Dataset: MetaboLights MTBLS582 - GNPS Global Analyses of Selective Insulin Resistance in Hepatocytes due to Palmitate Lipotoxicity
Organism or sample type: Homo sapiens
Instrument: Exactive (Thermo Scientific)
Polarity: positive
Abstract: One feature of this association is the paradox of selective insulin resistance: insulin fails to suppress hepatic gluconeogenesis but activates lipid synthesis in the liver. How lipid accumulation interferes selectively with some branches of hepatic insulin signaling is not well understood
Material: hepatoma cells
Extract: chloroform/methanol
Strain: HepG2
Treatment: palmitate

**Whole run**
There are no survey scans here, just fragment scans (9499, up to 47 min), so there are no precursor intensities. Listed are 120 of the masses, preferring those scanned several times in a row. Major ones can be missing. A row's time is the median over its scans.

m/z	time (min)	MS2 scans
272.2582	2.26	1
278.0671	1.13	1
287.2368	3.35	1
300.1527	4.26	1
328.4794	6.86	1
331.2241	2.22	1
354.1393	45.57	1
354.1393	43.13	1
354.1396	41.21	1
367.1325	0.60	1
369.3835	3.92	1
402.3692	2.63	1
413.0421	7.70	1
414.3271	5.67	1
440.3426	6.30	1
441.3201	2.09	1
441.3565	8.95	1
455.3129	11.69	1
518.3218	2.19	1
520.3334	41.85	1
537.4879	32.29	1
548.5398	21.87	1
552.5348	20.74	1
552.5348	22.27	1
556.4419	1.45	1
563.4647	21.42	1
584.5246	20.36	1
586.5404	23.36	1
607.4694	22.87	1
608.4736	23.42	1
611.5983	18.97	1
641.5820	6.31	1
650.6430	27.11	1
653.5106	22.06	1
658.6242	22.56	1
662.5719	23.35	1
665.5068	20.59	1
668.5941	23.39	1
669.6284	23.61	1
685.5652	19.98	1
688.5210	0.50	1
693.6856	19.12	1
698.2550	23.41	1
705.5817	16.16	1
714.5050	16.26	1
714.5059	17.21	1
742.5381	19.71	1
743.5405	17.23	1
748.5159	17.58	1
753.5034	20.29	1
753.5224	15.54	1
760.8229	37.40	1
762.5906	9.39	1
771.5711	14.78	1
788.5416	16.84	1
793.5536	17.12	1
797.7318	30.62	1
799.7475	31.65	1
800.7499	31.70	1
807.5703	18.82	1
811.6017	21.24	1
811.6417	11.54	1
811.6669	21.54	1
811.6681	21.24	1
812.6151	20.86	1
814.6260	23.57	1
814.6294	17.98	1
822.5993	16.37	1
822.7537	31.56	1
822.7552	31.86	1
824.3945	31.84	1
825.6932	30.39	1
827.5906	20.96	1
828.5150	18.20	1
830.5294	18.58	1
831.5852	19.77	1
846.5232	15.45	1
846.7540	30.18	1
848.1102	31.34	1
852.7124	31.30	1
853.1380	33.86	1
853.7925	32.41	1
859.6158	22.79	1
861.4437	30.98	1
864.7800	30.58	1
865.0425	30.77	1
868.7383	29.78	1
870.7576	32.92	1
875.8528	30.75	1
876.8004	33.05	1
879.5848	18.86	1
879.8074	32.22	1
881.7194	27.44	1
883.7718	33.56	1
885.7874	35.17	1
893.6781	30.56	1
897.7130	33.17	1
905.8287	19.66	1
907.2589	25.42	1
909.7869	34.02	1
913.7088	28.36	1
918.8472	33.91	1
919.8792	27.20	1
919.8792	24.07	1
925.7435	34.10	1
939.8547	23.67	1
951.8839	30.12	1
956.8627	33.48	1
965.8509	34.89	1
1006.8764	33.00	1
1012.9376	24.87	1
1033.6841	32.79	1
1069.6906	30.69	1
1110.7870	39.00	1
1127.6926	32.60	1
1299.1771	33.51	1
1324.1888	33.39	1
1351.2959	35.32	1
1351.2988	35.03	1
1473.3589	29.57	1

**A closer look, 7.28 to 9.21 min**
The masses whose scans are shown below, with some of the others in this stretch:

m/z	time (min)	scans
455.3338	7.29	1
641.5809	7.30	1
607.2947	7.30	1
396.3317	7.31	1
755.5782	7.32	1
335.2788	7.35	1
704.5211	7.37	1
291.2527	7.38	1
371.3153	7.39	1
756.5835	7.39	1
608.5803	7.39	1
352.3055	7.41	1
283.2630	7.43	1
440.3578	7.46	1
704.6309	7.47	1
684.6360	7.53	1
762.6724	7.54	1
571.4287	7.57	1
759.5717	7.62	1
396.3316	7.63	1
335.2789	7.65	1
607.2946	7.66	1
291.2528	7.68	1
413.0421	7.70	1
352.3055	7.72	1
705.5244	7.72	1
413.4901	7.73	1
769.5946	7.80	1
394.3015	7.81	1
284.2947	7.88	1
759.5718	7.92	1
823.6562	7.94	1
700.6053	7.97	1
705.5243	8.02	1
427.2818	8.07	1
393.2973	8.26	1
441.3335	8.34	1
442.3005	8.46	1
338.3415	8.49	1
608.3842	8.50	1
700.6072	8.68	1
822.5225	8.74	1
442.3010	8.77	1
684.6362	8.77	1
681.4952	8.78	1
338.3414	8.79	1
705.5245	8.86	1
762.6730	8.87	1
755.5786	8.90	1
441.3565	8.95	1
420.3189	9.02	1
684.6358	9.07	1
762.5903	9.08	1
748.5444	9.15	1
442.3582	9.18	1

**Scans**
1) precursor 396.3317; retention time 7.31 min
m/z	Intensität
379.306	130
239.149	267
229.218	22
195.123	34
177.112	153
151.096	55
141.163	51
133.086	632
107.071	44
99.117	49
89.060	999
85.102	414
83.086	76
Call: Likely formula C20H42O6 ([M+NH4]+, ion C20H46NO6+). Likely class: Organooxygen compounds.
Ranked candidates for C20H42O6 [M+NH4]+:
- 2-[2-[2-[2-(2-decoxyethoxy)ethoxy]ethoxy]ethoxy]ethanol, CCCCCCCCCCOCCOCCOCCOCCOCCO (52%)
- CCCCC(C)CCCCOCCOCCOCCOCCOCCO (6%)
- CCCCCCC(C)CCOCCOCCOCCOCCOCCO (5%)
- CC(C)CCCCCCCOCCOCCOCCOCCOCCO (4%)
- CCCCCC(C)CCCOCCOCCOCCOCCOCCO (4%)
- something else (29%)
Annotated peaks:
- 83.086 = C6H11+
- 85.102 = C6H13+
- 89.060 = C4H9O2+
- 99.117 = C7H15+
- 107.071 = C4H11O3+
- 133.086 = C6H13O3+
- 151.096 = C6H15O4+
- 177.112 = C8H17O4+
- 379.306 = C20H43O6+

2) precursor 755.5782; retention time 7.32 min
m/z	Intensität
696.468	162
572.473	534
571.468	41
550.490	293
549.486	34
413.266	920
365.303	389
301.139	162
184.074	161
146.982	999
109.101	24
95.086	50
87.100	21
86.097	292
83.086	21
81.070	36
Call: Fragments with one fitting formula: 95.086 C7H11+, 86.097 C5H12N+.

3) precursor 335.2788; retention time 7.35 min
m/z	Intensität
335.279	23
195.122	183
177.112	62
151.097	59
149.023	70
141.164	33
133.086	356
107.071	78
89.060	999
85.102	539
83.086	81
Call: The ion is C18H39O5+.
Annotated peaks:
- 83.086 = C6H11+
- 85.102 = C6H13+
- 107.071 = C4H11O3+
- 151.097 = C6H15O4+
- 195.122 = C8H19O5+
- 335.279 = precursor

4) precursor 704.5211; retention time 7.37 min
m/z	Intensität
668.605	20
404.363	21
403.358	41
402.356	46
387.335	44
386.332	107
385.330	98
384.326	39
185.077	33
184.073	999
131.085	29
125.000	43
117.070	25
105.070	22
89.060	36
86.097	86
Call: Level 3: PC 30:1 | C38H74NO8P | [M+H]+.
Annotated peaks:
- 86.097 = C5H12N+
- 125.000 = C2H6O4P+
- 184.073 = C5H15NO4P+
- 403.358 = C27H47O2+

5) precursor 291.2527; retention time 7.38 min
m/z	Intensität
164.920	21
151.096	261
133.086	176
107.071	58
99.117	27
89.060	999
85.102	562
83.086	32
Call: Likely formula C16H34O4 ([M+H]+, ion C16H35O4+).
Annotated peaks:
- 85.102 = C6H13+
- 107.071 = C4H11O3+
- 151.096 = C6H15O4+

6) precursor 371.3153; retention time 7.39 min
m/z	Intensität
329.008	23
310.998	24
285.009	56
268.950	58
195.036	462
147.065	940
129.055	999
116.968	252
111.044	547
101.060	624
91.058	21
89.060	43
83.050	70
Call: Likely formula C22H42O4 ([M+H]+, ion C22H43O4+).
Annotated peaks:
- 83.050 = C5H7O+
- 101.060 = C5H9O2+
- 111.044 = C6H7O2+
- 129.055 = C6H9O3+
- 147.065 = C6H11O4+

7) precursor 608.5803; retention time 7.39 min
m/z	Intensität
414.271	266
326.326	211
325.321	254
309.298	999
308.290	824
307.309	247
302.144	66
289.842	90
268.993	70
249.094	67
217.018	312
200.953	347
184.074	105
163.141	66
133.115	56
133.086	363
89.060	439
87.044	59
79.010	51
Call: Tentative composition C38H75N2O3+. The selected precursor is its M+1 isotope peak.

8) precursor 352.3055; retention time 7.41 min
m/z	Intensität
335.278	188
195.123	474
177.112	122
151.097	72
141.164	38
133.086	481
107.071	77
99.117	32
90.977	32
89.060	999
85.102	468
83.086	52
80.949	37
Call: Likely formula C18H38O5 ([M+NH4]+, ion C18H42NO5+).
Ranked candidates for C18H38O5 [M+NH4]+:
- 2-[2-[2-(2-decoxyethoxy)ethoxy]ethoxy]ethanol, CCCCCCCCCCOCCOCCOCCOCCO (20%)
- 2-[2-[2-[2-(8-methylnonoxy)ethoxy]ethoxy]ethoxy]ethanol, CC(C)CCCCCCCOCCOCCOCCOCCO (5%)
- something else (75%)
Annotated peaks:
- 83.086 = C6H11+
- 85.102 = C6H13+
- 107.071 = C4H11O3+
- 151.097 = C6H15O4+
- 195.123 = C8H19O5+

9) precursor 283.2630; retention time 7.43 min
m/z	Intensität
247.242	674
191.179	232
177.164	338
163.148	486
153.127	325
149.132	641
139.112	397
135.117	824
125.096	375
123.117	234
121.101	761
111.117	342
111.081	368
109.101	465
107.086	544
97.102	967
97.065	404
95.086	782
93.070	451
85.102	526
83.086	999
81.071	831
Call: The ion is C18H35O2+.
Annotated peaks:
- 81.071 = C6H9+
- 83.086 = C6H11+
- 85.102 = C6H13+
- 93.070 = C7H9+
- 95.086 = C7H11+
- 97.065 = C6H9O+
- 97.102 = C7H13+
- 107.086 = C8H11+
- 109.101 = C8H13+
- 111.081 = C7H11O+
- 111.117 = C8H15+
- 121.101 = C9H13+
- 123.117 = C9H15+
- 125.096 = C8H13O+
- 135.117 = C10H15+
- 139.112 = C9H15O+
- 149.132 = C11H17+
- 153.127 = C10H17O+

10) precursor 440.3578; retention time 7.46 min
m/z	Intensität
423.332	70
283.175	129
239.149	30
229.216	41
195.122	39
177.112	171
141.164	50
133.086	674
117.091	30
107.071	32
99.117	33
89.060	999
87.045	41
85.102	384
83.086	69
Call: Likely formula C22H46O7 ([M+NH4]+, ion C22H50NO7+).
Ranked candidates for C22H46O7 [M+NH4]+:
- CCCCCCCCCCOCCOCCOCCOCCOCCOCCO (45%)
- CC(C)CCCCCCCOCCOCCOCCOCCOCCOCCO (6%)
- something else (49%)
Annotated peaks:
- 83.086 = C6H11+
- 85.102 = C6H13+
- 87.045 = C4H7O2+
- 89.060 = C4H9O2+
- 133.086 = C6H13O3+
- 141.164 = C10H21+
- 177.112 = C8H17O4+
- 423.332 = C22H47O7+

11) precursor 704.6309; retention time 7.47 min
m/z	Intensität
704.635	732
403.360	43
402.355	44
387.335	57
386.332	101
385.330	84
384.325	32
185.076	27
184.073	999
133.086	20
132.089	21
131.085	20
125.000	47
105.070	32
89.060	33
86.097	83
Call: Fragments with one fitting formula: 86.097 C5H12N+. Ranked ion formulas (unconfirmed): C41H87NO5P+, score 0.24.

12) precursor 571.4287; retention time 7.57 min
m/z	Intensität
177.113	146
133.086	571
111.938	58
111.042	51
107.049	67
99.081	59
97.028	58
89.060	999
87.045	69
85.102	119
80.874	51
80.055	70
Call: Fragments with one fitting formula: 133.086 C6H13O3+, 107.049 C7H7O+, 99.081 C6H11O+, 89.060 C4H9O2+, 87.045 C4H7O2+, 85.102 C6H13+. Commonly read as 133.086 (polyethylene glycol unit), 89.060 (polyethylene glycol unit), though other structures fit. Ranked ion formulas (unconfirmed): C29H60N2NaO7+, score 0.16.

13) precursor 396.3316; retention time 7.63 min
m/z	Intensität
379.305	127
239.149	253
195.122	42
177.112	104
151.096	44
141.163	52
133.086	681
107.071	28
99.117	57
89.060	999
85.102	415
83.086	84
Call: Likely formula C20H42O6 ([M+NH4]+, ion C20H46NO6+).
Ranked candidates for C20H42O6 [M+NH4]+:
- 2-[2-[2-[2-(2-decoxyethoxy)ethoxy]ethoxy]ethoxy]ethanol, CCCCCCCCCCOCCOCCOCCOCCOCCO (52%)
- CCCCC(C)CCCCOCCOCCOCCOCCOCCO (6%)
- CCCCCCC(C)CCOCCOCCOCCOCCOCCO (5%)
- CC(C)CCCCCCCOCCOCCOCCOCCOCCO (4%)
- CCCCCC(C)CCCOCCOCCOCCOCCOCCO (4%)
- something else (29%)
Annotated peaks:
- 83.086 = C6H11+
- 85.102 = C6H13+
- 89.060 = C4H9O2+
- 99.117 = C7H15+
- 133.086 = C6H13O3+
- 141.163 = C10H21+
- 151.096 = C6H15O4+
- 177.112 = C8H17O4+

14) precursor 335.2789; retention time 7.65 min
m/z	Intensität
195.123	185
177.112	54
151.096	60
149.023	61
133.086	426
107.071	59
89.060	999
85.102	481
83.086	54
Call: Likely formula C18H38O5 ([M+H]+, ion C18H39O5+).
Annotated peaks:
- 83.086 = C6H11+
- 85.102 = C6H13+
- 107.071 = C4H11O3+
- 151.096 = C6H15O4+
- 195.123 = C8H19O5+

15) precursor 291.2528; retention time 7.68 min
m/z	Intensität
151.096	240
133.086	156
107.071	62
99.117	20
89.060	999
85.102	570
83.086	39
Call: Likely formula C16H34O4 ([M+H]+, ion C16H35O4+).
Annotated peaks:
- 85.102 = C6H13+
- 107.071 = C4H11O3+
- 151.096 = C6H15O4+

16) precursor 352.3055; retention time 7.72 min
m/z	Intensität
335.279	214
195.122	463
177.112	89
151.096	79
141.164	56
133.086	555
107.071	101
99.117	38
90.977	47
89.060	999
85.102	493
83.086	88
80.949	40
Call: Likely formula C18H38O5 ([M+NH4]+, ion C18H42NO5+). Likely class: Organooxygen compounds.
Ranked candidates for C18H38O5 [M+NH4]+:
- 2-[2-[2-(2-decoxyethoxy)ethoxy]ethoxy]ethanol, CCCCCCCCCCOCCOCCOCCOCCO (20%)
- 2-[2-[2-[2-(8-methylnonoxy)ethoxy]ethoxy]ethoxy]ethanol, CC(C)CCCCCCCOCCOCCOCCOCCO (5%)
- something else (75%)
Annotated peaks:
- 83.086 = C6H11+
- 85.102 = C6H13+
- 107.071 = C4H11O3+
- 141.164 = C10H21+
- 151.096 = C6H15O4+
- 195.122 = C8H19O5+

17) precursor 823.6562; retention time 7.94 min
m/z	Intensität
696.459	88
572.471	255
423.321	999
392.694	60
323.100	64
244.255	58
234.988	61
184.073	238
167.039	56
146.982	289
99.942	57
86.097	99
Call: The ion is C54H88NaO4+. This ion alone may not settle the call.

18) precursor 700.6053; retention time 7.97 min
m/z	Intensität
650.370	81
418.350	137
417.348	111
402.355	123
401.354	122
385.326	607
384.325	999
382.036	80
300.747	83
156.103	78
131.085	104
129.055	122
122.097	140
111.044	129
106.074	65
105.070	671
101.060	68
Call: Fragments with one fitting formula: 156.103 C8H14NO2+, 122.097 C8H12N+, 111.044 C6H7O2+, 105.070 C8H9+, 101.060 C5H9O2+.

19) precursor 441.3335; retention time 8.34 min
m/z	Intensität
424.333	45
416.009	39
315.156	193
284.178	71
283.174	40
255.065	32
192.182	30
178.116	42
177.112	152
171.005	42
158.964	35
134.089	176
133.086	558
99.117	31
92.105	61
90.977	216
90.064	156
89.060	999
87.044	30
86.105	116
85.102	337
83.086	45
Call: Fragments with one fitting formula: 133.086 C6H13O3+, 89.060 C4H9O2+, 85.102 C6H13+. Commonly read as 133.086 (polyethylene glycol unit), 89.060 (polyethylene glycol unit), though other structures fit.

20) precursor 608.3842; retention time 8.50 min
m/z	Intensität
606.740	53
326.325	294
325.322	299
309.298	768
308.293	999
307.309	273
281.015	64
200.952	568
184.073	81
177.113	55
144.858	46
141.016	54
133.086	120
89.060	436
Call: Fragments with one fitting formula: 133.086 C6H13O3+, 89.060 C4H9O2+. Commonly read as 89.060 (polyethylene glycol unit), though other structures fit.

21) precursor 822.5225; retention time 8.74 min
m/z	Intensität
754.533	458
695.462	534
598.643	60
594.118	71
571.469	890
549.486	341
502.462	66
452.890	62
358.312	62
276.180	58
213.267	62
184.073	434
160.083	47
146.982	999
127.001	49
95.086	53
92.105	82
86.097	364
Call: Fragments with one fitting formula: 95.086 C7H11+, 86.097 C5H12N+.

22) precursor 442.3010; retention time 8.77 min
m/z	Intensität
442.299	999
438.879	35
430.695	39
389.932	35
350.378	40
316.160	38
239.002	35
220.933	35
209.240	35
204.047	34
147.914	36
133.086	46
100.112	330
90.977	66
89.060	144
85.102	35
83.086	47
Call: Fragments with one fitting formula: 133.086 C6H13O3+, 100.112 C6H14N+, 89.060 C4H9O2+, 85.102 C6H13+, 83.086 C6H11+. Commonly read as 89.060 (polyethylene glycol unit), though other structures fit. Ranked ion formulas (unconfirmed): C20H44NO9+, score 0.48.

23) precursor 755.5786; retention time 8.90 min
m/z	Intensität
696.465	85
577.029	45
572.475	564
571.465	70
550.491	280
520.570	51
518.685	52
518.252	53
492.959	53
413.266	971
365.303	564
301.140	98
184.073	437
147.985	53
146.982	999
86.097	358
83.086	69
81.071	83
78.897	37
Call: Fragments with one fitting formula: 86.097 C5H12N+, 83.086 C6H11+.

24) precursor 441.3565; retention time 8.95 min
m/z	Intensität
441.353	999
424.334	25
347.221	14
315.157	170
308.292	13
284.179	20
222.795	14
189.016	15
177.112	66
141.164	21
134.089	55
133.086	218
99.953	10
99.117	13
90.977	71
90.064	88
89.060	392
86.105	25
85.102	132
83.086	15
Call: Fragments with one fitting formula: 133.086 C6H13O3+, 89.060 C4H9O2+, 85.102 C6H13+. Commonly read as 133.086 (polyethylene glycol unit), 89.060 (polyethylene glycol unit), though other structures fit.

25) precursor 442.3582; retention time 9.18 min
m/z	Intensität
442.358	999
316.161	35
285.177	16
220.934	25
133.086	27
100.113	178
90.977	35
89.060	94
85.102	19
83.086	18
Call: Fragments with one fitting formula: 100.113 C6H14N+, 89.060 C4H9O2+, 85.102 C6H13+, 83.086 C6H11+. Commonly read as 89.060 (polyethylene glycol unit), though other structures fit.

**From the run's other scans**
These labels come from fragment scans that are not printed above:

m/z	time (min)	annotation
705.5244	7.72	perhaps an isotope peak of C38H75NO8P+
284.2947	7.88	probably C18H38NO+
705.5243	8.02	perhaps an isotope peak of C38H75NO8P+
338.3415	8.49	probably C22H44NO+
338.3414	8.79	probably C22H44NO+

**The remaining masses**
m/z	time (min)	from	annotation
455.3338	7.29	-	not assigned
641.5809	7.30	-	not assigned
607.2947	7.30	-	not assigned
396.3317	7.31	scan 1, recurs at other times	probably C20H42O6 [M+NH4]+ (perhaps background, or a peak's tail)
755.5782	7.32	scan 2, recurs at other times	not assigned (perhaps background, or a peak's tail)
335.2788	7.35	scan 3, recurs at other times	C18H39O5+ (perhaps background, or a peak's tail)
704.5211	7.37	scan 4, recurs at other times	PC 30:1, C38H74NO8P [M+H]+ (perhaps background, or a peak's tail)
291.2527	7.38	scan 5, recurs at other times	probably C16H34O4 [M+H]+ (perhaps background, or a peak's tail)
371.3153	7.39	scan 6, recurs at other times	probably C22H42O4 [M+H]+ (perhaps background, or a peak's tail)
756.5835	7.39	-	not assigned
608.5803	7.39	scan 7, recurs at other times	perhaps an isotope peak of C38H75N2O3+ (perhaps background, or a peak's tail)
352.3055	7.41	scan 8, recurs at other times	probably C18H38O5 [M+NH4]+ (perhaps background, or a peak's tail)
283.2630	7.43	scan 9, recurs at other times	C18H35O2+ (perhaps background, or a peak's tail)
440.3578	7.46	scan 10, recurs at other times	probably C22H46O7 [M+NH4]+ (perhaps background, or a peak's tail)
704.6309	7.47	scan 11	not assigned
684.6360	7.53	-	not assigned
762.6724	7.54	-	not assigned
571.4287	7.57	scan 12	not assigned
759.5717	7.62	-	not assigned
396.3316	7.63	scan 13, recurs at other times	probably C20H42O6 [M+NH4]+ (perhaps background, or a peak's tail)
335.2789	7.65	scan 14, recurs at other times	probably C18H38O5 [M+H]+ (perhaps background, or a peak's tail)
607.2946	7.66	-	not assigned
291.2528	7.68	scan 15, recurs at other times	probably C16H34O4 [M+H]+ (perhaps background, or a peak's tail)
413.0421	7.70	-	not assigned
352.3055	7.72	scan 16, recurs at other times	probably C18H38O5 [M+NH4]+ (perhaps background, or a peak's tail)
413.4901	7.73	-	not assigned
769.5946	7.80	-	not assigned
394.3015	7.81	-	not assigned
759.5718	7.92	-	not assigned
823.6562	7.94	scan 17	probably C54H88NaO4+
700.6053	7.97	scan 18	not assigned
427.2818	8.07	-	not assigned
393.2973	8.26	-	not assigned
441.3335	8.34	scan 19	not assigned
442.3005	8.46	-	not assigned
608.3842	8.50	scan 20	not assigned
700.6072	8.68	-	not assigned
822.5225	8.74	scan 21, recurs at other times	not assigned (perhaps background, or a peak's tail)
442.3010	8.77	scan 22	not assigned
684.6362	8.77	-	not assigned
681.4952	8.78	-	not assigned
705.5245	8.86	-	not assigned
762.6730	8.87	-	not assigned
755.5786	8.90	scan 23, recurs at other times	not assigned (perhaps background, or a peak's tail)
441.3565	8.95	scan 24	not assigned
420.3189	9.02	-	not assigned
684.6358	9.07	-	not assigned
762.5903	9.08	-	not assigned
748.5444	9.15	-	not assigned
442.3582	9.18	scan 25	not assigned